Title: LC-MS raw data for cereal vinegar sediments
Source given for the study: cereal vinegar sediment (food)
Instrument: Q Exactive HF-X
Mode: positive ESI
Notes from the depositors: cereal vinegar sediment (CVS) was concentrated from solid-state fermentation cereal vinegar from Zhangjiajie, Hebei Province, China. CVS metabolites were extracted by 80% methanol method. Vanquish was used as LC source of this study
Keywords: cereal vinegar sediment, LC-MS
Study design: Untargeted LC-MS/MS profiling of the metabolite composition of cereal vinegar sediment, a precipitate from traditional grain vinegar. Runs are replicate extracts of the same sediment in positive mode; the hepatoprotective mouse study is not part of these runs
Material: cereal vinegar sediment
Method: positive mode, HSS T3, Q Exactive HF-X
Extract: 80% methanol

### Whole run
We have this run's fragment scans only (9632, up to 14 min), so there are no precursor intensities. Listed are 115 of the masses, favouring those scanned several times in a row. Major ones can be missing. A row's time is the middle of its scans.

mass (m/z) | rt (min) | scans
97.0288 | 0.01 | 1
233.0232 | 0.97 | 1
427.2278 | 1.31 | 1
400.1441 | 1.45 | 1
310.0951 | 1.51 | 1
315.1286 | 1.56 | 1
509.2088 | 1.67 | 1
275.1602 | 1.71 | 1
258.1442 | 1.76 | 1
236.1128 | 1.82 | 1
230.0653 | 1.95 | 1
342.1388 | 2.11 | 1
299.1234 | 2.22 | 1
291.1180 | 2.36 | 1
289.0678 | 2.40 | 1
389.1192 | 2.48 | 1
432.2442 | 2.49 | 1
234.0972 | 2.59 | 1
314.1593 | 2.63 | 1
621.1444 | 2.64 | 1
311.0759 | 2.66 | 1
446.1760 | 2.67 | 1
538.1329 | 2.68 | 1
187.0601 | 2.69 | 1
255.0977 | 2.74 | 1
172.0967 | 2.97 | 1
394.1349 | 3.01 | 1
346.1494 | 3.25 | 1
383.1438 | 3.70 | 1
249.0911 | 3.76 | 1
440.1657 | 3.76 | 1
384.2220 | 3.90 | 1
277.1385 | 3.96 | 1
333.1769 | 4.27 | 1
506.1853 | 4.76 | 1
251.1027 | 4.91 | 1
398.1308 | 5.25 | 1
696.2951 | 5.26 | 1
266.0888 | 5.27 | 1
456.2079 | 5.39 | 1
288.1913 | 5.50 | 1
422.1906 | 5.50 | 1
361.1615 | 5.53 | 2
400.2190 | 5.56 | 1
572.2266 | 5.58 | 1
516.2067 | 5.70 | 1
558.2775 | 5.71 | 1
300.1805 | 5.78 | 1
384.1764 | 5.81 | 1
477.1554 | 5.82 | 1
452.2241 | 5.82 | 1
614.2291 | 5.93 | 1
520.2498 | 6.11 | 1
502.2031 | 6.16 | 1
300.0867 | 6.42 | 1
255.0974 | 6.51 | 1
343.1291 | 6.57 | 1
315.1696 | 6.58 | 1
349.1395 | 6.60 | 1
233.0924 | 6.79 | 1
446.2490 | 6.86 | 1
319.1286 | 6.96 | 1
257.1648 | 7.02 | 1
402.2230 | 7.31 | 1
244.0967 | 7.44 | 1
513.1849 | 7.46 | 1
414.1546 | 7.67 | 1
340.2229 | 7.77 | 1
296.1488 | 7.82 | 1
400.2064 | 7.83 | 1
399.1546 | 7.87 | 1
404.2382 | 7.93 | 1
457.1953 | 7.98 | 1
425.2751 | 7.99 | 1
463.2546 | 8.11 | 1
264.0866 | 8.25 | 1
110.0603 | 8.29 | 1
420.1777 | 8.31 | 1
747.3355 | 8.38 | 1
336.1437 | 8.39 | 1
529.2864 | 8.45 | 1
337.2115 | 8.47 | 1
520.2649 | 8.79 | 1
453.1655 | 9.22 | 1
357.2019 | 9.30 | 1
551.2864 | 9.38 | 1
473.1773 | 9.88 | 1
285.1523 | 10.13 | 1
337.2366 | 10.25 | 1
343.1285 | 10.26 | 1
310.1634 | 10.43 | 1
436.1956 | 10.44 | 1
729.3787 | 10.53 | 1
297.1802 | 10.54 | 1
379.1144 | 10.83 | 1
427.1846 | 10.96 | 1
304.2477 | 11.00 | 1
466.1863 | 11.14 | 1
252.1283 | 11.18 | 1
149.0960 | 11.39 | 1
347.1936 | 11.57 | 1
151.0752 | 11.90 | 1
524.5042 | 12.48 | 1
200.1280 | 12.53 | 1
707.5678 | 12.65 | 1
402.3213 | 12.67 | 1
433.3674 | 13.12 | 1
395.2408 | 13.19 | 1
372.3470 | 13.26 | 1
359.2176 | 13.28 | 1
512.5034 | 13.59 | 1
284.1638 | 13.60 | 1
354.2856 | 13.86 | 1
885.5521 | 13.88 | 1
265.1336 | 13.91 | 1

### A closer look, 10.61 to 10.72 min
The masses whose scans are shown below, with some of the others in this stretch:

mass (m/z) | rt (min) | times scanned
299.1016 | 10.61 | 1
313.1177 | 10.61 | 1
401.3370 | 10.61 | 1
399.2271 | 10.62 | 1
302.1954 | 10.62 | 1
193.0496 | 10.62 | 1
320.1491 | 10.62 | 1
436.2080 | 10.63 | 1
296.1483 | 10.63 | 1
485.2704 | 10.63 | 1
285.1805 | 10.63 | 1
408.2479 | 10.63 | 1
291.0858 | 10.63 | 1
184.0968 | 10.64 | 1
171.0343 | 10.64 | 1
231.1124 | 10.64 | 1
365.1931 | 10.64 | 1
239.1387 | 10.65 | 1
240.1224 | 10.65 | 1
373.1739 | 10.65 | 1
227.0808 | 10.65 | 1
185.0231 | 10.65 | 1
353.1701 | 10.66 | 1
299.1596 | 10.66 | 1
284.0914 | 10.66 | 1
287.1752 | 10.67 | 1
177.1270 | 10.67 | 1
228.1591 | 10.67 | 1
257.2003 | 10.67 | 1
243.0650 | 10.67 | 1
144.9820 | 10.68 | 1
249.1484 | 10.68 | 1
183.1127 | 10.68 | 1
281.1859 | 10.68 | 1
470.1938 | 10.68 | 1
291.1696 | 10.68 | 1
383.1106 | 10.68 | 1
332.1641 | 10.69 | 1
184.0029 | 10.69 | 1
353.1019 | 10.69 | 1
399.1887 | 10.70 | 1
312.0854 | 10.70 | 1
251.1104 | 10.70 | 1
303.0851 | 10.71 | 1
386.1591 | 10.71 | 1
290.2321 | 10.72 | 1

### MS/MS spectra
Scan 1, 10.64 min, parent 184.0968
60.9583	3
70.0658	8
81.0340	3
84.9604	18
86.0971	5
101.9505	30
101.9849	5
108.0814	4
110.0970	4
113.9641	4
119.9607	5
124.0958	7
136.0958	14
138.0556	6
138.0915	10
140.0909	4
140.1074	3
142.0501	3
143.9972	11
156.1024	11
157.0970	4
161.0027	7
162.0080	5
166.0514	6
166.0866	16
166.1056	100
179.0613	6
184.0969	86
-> The ion is C9H14NO3+. This ion alone may not settle the call.

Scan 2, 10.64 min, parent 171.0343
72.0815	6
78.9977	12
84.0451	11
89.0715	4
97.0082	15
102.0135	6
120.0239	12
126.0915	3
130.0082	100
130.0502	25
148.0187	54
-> Fragments with one fitting formula: 84.0451 C4H6NO+.

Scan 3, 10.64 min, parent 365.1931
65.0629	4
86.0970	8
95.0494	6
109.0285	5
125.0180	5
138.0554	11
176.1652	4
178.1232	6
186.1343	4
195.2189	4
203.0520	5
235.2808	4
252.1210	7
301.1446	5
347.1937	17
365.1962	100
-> Fragments with one fitting formula: 138.0554 C7H8NO2+, 109.0285 C6H5O2+, 95.0494 C6H7O+, 86.0970 C5H12N+. Commonly read as 86.0970 (leucine or isoleucine immonium), though other structures fit.

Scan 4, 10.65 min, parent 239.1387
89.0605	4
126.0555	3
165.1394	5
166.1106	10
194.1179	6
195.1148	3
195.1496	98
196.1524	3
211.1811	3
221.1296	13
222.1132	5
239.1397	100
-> The ion is C12H19N2O3+. Estimated probability 0.99.
Peak formulas, by exact mass:
165.1394 C10H17N2+ (C2H2O3 lost)
166.1106 C9H14N2O+•
194.1179 C11H16NO2+ (CH3NO lost)
195.1496 C11H19N2O+ (CO2 lost)
221.1296 C12H17N2O2+ (H2O lost)
222.1132 C12H16NO3+ (NH3 lost)
239.1397 precursor

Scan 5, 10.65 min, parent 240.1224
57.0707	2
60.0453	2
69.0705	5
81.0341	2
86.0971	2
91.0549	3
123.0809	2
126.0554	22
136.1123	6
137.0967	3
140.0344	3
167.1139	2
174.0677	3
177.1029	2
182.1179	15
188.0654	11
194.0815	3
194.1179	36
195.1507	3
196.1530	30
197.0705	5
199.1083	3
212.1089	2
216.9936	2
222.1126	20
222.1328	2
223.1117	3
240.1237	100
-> Best ion formula, uncertain: C12H18NO4+. Estimated probability 0.54.
Peak formulas, by exact mass:
57.0707 C4H9+
60.0453 C2H6NO+
69.0705 C5H9+
81.0341 C5H5O+
86.0971 C5H12N+
91.0549 C7H7+
123.0809 C8H11O+
126.0554 C6H8NO2+
136.1123 C9H14N+
137.0967 C9H13O+
140.0344 C6H6NO3+
182.1179 C10H16NO2+ (C2H2O2 lost)
194.0815 C10H12NO3+ (C2H6O lost)
194.1179 C11H16NO2+ (CH2O2 lost)
222.1126 C12H16NO3+ (H2O lost)
240.1237 precursor

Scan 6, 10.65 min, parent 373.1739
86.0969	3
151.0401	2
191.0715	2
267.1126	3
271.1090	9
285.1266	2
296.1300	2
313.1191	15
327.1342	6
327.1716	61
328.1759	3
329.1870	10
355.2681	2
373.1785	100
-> Best ion formula, uncertain: C20H25N2O5+. Estimated probability 0.63.
Peak formulas, by exact mass:
86.0969 C5H12N+
271.1090 C15H15N2O3+
313.1191 C17H17N2O4+ (C3H8O lost)
327.1716 C19H23N2O3+ (CH2O2 lost)
329.1870 C19H25N2O3+ (CO2 lost)
373.1785 precursor

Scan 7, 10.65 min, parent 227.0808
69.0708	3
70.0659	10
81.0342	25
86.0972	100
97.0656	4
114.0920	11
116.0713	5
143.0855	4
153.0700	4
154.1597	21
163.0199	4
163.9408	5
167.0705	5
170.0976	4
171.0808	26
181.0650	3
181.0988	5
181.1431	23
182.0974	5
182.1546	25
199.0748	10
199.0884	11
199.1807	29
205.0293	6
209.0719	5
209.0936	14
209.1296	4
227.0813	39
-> Fragments with one fitting formula: 116.0713 C5H10NO2+, 114.0920 C6H12NO+, 86.0972 C5H12N+, 81.0342 C5H5O+, 70.0659 C4H8N+. Commonly read as 86.0972 (leucine or isoleucine immonium), though other structures fit.

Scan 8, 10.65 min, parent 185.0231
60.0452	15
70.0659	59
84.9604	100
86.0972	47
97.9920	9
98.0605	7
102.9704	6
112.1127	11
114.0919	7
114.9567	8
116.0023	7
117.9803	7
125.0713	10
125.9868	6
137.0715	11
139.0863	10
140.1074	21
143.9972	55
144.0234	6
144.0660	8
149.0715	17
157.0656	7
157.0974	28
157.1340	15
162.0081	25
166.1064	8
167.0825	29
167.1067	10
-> Fragments with one fitting formula: 60.0452 C2H6NO+.

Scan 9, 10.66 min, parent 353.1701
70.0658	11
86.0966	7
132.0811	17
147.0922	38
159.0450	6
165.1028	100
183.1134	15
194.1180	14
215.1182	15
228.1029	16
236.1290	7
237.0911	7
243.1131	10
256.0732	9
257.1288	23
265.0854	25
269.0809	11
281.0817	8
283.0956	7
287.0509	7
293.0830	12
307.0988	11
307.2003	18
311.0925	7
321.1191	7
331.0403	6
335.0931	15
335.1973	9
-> Ranked ion formulas (unconfirmed): C17H25N2O6+, score 0.25. Fragments with one fitting formula: 165.1028 C9H13N2O+, 147.0922 C9H11N2+, 132.0811 C9H10N+, 86.0966 C5H12N+, 70.0658 C4H8N+.

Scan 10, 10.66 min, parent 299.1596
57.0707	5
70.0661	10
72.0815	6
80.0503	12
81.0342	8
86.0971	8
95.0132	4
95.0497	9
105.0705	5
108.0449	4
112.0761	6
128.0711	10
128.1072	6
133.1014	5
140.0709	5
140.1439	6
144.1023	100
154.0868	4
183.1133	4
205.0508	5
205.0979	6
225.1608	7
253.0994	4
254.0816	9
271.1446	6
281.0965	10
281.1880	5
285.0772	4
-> Best ion formula, uncertain: C14H23N2O5+. This ion alone may not settle the call. Estimated probability 0.57.
Peak formulas, by exact mass:
57.0707 C4H9+
70.0661 C4H8N+
72.0815 C4H10N+
80.0503 C5H6N+
81.0342 C5H5O+
86.0971 C5H12N+
95.0132 C5H3O2+
95.0497 C6H7O+
105.0705 C8H9+
112.0761 C6H10NO+
128.0711 C6H10NO2+
128.1072 C7H14NO+
133.1014 C10H13+
140.0709 C7H10NO2+
140.1439 C9H18N+
144.1023 C7H14NO2+
154.0868 C8H12NO2+
205.0979 C11H13N2O2+
225.1608 C12H21N2O2+ (C2H2O3 lost)

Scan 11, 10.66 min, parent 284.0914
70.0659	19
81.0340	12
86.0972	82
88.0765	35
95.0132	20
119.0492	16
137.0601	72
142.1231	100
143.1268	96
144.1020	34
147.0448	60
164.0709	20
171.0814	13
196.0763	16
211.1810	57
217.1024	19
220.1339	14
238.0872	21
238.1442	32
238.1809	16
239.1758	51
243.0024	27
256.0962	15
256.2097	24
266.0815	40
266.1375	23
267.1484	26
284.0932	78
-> Best ion formula, uncertain: C16H14NO4+.

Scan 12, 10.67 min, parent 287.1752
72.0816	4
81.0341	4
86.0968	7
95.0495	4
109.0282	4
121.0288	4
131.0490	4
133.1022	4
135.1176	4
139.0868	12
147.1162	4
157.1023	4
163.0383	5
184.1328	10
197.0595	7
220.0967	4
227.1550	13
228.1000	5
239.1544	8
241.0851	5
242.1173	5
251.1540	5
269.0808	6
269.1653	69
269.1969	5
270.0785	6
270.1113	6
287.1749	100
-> Ranked ion formulas (unconfirmed): C17H23N2O2+, score 0.92. Top candidate: [M+H]+ of C17H22N2O2. Assuming C17H23N2O2+: assigned product ions: 269.1653 C17H21N2O+, 239.1544 C16H19N2+, 227.1550 C15H19N2+, 157.1023 C12H13+, 139.0868 C7H11N2O+, 135.1176 C10H15+, 133.1022 C10H13+, 131.0490 C9H7O+, 121.0288 C7H5O2+, 109.0282 C6H5O2+, 95.0495 C6H7O+, 86.0968 C5H12N+, 81.0341 C5H5O+, 72.0816 C4H10N+. Precursor loses H2O to 269.1653, C2H4O2 to 227.1550.

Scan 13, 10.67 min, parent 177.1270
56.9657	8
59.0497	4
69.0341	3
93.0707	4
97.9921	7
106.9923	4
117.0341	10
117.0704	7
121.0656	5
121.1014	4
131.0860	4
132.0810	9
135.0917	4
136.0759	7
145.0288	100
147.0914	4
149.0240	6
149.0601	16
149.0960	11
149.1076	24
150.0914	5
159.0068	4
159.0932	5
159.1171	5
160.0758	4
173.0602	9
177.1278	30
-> Best ion formula, uncertain: C12H17O+.

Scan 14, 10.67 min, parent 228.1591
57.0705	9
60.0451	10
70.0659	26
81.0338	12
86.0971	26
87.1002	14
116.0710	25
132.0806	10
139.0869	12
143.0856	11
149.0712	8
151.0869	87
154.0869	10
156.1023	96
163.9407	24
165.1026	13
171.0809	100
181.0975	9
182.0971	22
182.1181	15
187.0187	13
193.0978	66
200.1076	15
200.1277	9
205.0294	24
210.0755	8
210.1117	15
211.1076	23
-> Ion C12H22NO3+, likely [M+H]+ of C12H21NO3; structure open.

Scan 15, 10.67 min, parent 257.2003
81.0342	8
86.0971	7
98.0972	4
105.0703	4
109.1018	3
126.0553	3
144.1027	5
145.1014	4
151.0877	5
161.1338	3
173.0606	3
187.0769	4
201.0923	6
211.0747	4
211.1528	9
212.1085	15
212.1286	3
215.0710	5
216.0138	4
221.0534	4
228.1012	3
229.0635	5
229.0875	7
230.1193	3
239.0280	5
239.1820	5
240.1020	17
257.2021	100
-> Fragments with one fitting formula: 145.1014 C11H13+, 109.1018 C8H13+, 105.0703 C8H9+, 98.0972 C6H12N+, 86.0971 C5H12N+. Commonly read as 86.0971 (leucine or isoleucine immonium), though other structures fit.

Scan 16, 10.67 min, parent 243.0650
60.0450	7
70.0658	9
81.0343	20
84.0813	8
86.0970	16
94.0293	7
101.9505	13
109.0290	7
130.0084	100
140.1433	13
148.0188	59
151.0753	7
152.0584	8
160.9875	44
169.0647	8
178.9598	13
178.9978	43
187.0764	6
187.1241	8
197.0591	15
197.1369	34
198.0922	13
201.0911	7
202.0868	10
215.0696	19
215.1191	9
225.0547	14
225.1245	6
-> Precursor loses H2O to 225.0547. Fragments with one fitting formula: 109.0290 C6H5O2+, 94.0293 C5H4NO+, 86.0970 C5H12N+, 84.0813 C5H10N+, 81.0343 C5H5O+, 70.0658 C4H8N+, 60.0450 C2H6NO+. Commonly read as 86.0970 (leucine or isoleucine immonium), though other structures fit.

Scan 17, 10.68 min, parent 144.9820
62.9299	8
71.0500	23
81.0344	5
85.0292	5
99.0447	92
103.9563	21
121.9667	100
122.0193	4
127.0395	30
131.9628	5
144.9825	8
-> Likely inorganic or metal-containing ion. A better scan would help confirm this. Estimated probability 0.78.

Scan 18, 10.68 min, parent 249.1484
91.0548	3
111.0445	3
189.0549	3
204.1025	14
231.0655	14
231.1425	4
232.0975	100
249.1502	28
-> Best ion formula, uncertain: C15H21O3+. The call may need more than this one scan. Some main peaks are unassigned, so the spectrum may be mixed.

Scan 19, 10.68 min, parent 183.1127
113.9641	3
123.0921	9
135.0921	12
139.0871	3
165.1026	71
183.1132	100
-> The ion is C9H15N2O2+. Estimated probability 0.99.
Peak formulas, by exact mass:
123.0921 C7H11N2+ (C2H4O2 lost)
135.0921 C8H11N2+ (CH4O2 lost)
139.0871 C7H11N2O+ (C2H4O lost)
165.1026 C9H13N2O+ (H2O lost)
183.1132 precursor

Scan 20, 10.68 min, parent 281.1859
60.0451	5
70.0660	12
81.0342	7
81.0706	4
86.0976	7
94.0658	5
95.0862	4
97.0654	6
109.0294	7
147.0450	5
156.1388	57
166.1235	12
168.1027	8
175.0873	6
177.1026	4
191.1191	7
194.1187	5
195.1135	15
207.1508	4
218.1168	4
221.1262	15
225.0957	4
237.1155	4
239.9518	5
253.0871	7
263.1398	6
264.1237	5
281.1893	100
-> Ranked ion formulas (unconfirmed): C15H25N2O3+, score 0.59. Top candidate: [M+H]+ of C15H24N2O3. Assuming C15H25N2O3+: fragment formulas: 207.1508 C12H19N2O+, 195.1135 C10H15N2O2+, 194.1187 C11H16NO2+, 191.1191 C11H15N2O+, 177.1026 C10H13N2O+, 168.1027 C9H14NO2+, 166.1235 C10H16NO+, 156.1388 C9H18NO+, 147.0450 C9H7O2+, 109.0294 C6H5O2+, 97.0654 C6H9O+, 95.0862 C7H11+, 94.0658 C6H8N+, 86.0976 C5H12N+, 81.0706 C6H9+, 81.0342 C5H5O+, 70.0660 C4H8N+, 60.0451 C2H6NO+.

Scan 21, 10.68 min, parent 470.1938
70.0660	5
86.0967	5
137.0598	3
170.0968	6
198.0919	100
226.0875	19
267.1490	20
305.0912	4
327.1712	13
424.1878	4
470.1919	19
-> Fragments with one fitting formula: 170.0968 C12H12N+, 86.0967 C5H12N+.

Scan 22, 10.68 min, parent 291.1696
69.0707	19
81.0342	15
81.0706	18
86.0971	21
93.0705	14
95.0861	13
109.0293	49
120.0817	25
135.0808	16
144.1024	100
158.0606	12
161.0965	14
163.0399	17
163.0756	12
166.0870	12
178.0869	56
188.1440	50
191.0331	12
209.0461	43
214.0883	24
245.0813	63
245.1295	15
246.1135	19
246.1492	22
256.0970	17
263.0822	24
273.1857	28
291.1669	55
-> Probably not a sample metabolite as such: calcium adduct ion, CaC10H27N4O3+. Estimated probability 0.52.

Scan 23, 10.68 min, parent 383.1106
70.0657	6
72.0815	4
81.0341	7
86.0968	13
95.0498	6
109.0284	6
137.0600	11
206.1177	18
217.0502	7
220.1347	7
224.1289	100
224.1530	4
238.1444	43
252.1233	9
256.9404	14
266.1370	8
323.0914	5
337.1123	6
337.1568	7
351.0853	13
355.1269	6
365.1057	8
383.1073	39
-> Precursor loses CH4O to 351.0853. Fragments with one fitting formula: 109.0284 C6H5O2+, 95.0498 C6H7O+, 86.0968 C5H12N+, 81.0341 C5H5O+, 70.0657 C4H8N+.

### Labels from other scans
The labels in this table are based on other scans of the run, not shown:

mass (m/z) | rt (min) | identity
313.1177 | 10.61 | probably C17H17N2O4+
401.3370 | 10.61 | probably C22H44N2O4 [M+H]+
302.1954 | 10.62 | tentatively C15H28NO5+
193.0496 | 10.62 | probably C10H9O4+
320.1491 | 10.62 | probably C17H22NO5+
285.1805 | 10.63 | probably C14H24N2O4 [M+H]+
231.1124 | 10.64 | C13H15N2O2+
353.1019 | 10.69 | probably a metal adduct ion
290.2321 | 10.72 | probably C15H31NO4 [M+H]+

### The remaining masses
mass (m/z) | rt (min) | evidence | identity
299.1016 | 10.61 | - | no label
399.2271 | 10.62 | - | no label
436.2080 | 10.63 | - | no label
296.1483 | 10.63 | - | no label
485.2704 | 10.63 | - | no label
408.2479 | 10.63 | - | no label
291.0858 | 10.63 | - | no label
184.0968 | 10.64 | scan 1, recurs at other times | probably C9H14NO3+ (perhaps background, or a peak's tail)
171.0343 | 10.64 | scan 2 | no label
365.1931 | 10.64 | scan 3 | no label
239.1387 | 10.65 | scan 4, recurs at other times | C12H19N2O3+ (perhaps background, or a peak's tail)
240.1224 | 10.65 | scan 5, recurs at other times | tentatively C12H18NO4+ (perhaps background, or a peak's tail)
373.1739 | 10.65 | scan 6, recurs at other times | tentatively C20H25N2O5+ (perhaps background, or a peak's tail)
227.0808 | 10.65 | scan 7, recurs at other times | no label (perhaps background, or a peak's tail)
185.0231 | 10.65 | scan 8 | no label
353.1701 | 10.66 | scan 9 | no label
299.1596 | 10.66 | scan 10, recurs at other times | tentatively C14H23N2O5+ (perhaps background, or a peak's tail)
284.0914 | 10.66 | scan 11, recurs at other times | tentatively C16H14NO4+ (perhaps background, or a peak's tail)
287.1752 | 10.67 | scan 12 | no label
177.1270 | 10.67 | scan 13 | tentatively C12H17O+
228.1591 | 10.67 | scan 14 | probably C12H21NO3 [M+H]+
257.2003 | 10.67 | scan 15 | no label
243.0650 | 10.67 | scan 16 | no label
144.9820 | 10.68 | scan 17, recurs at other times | probably an inorganic or metal-containing ion (perhaps background, or a peak's tail)
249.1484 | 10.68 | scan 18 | tentatively C15H21O3+ (the spectrum may be mixed)
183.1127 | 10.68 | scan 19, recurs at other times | C9H15N2O2+ (perhaps background, or a peak's tail)
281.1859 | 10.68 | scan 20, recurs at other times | no label (perhaps background, or a peak's tail)
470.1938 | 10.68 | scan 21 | no label
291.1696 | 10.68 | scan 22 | probably a calcium adduct ion
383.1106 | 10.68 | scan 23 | no label
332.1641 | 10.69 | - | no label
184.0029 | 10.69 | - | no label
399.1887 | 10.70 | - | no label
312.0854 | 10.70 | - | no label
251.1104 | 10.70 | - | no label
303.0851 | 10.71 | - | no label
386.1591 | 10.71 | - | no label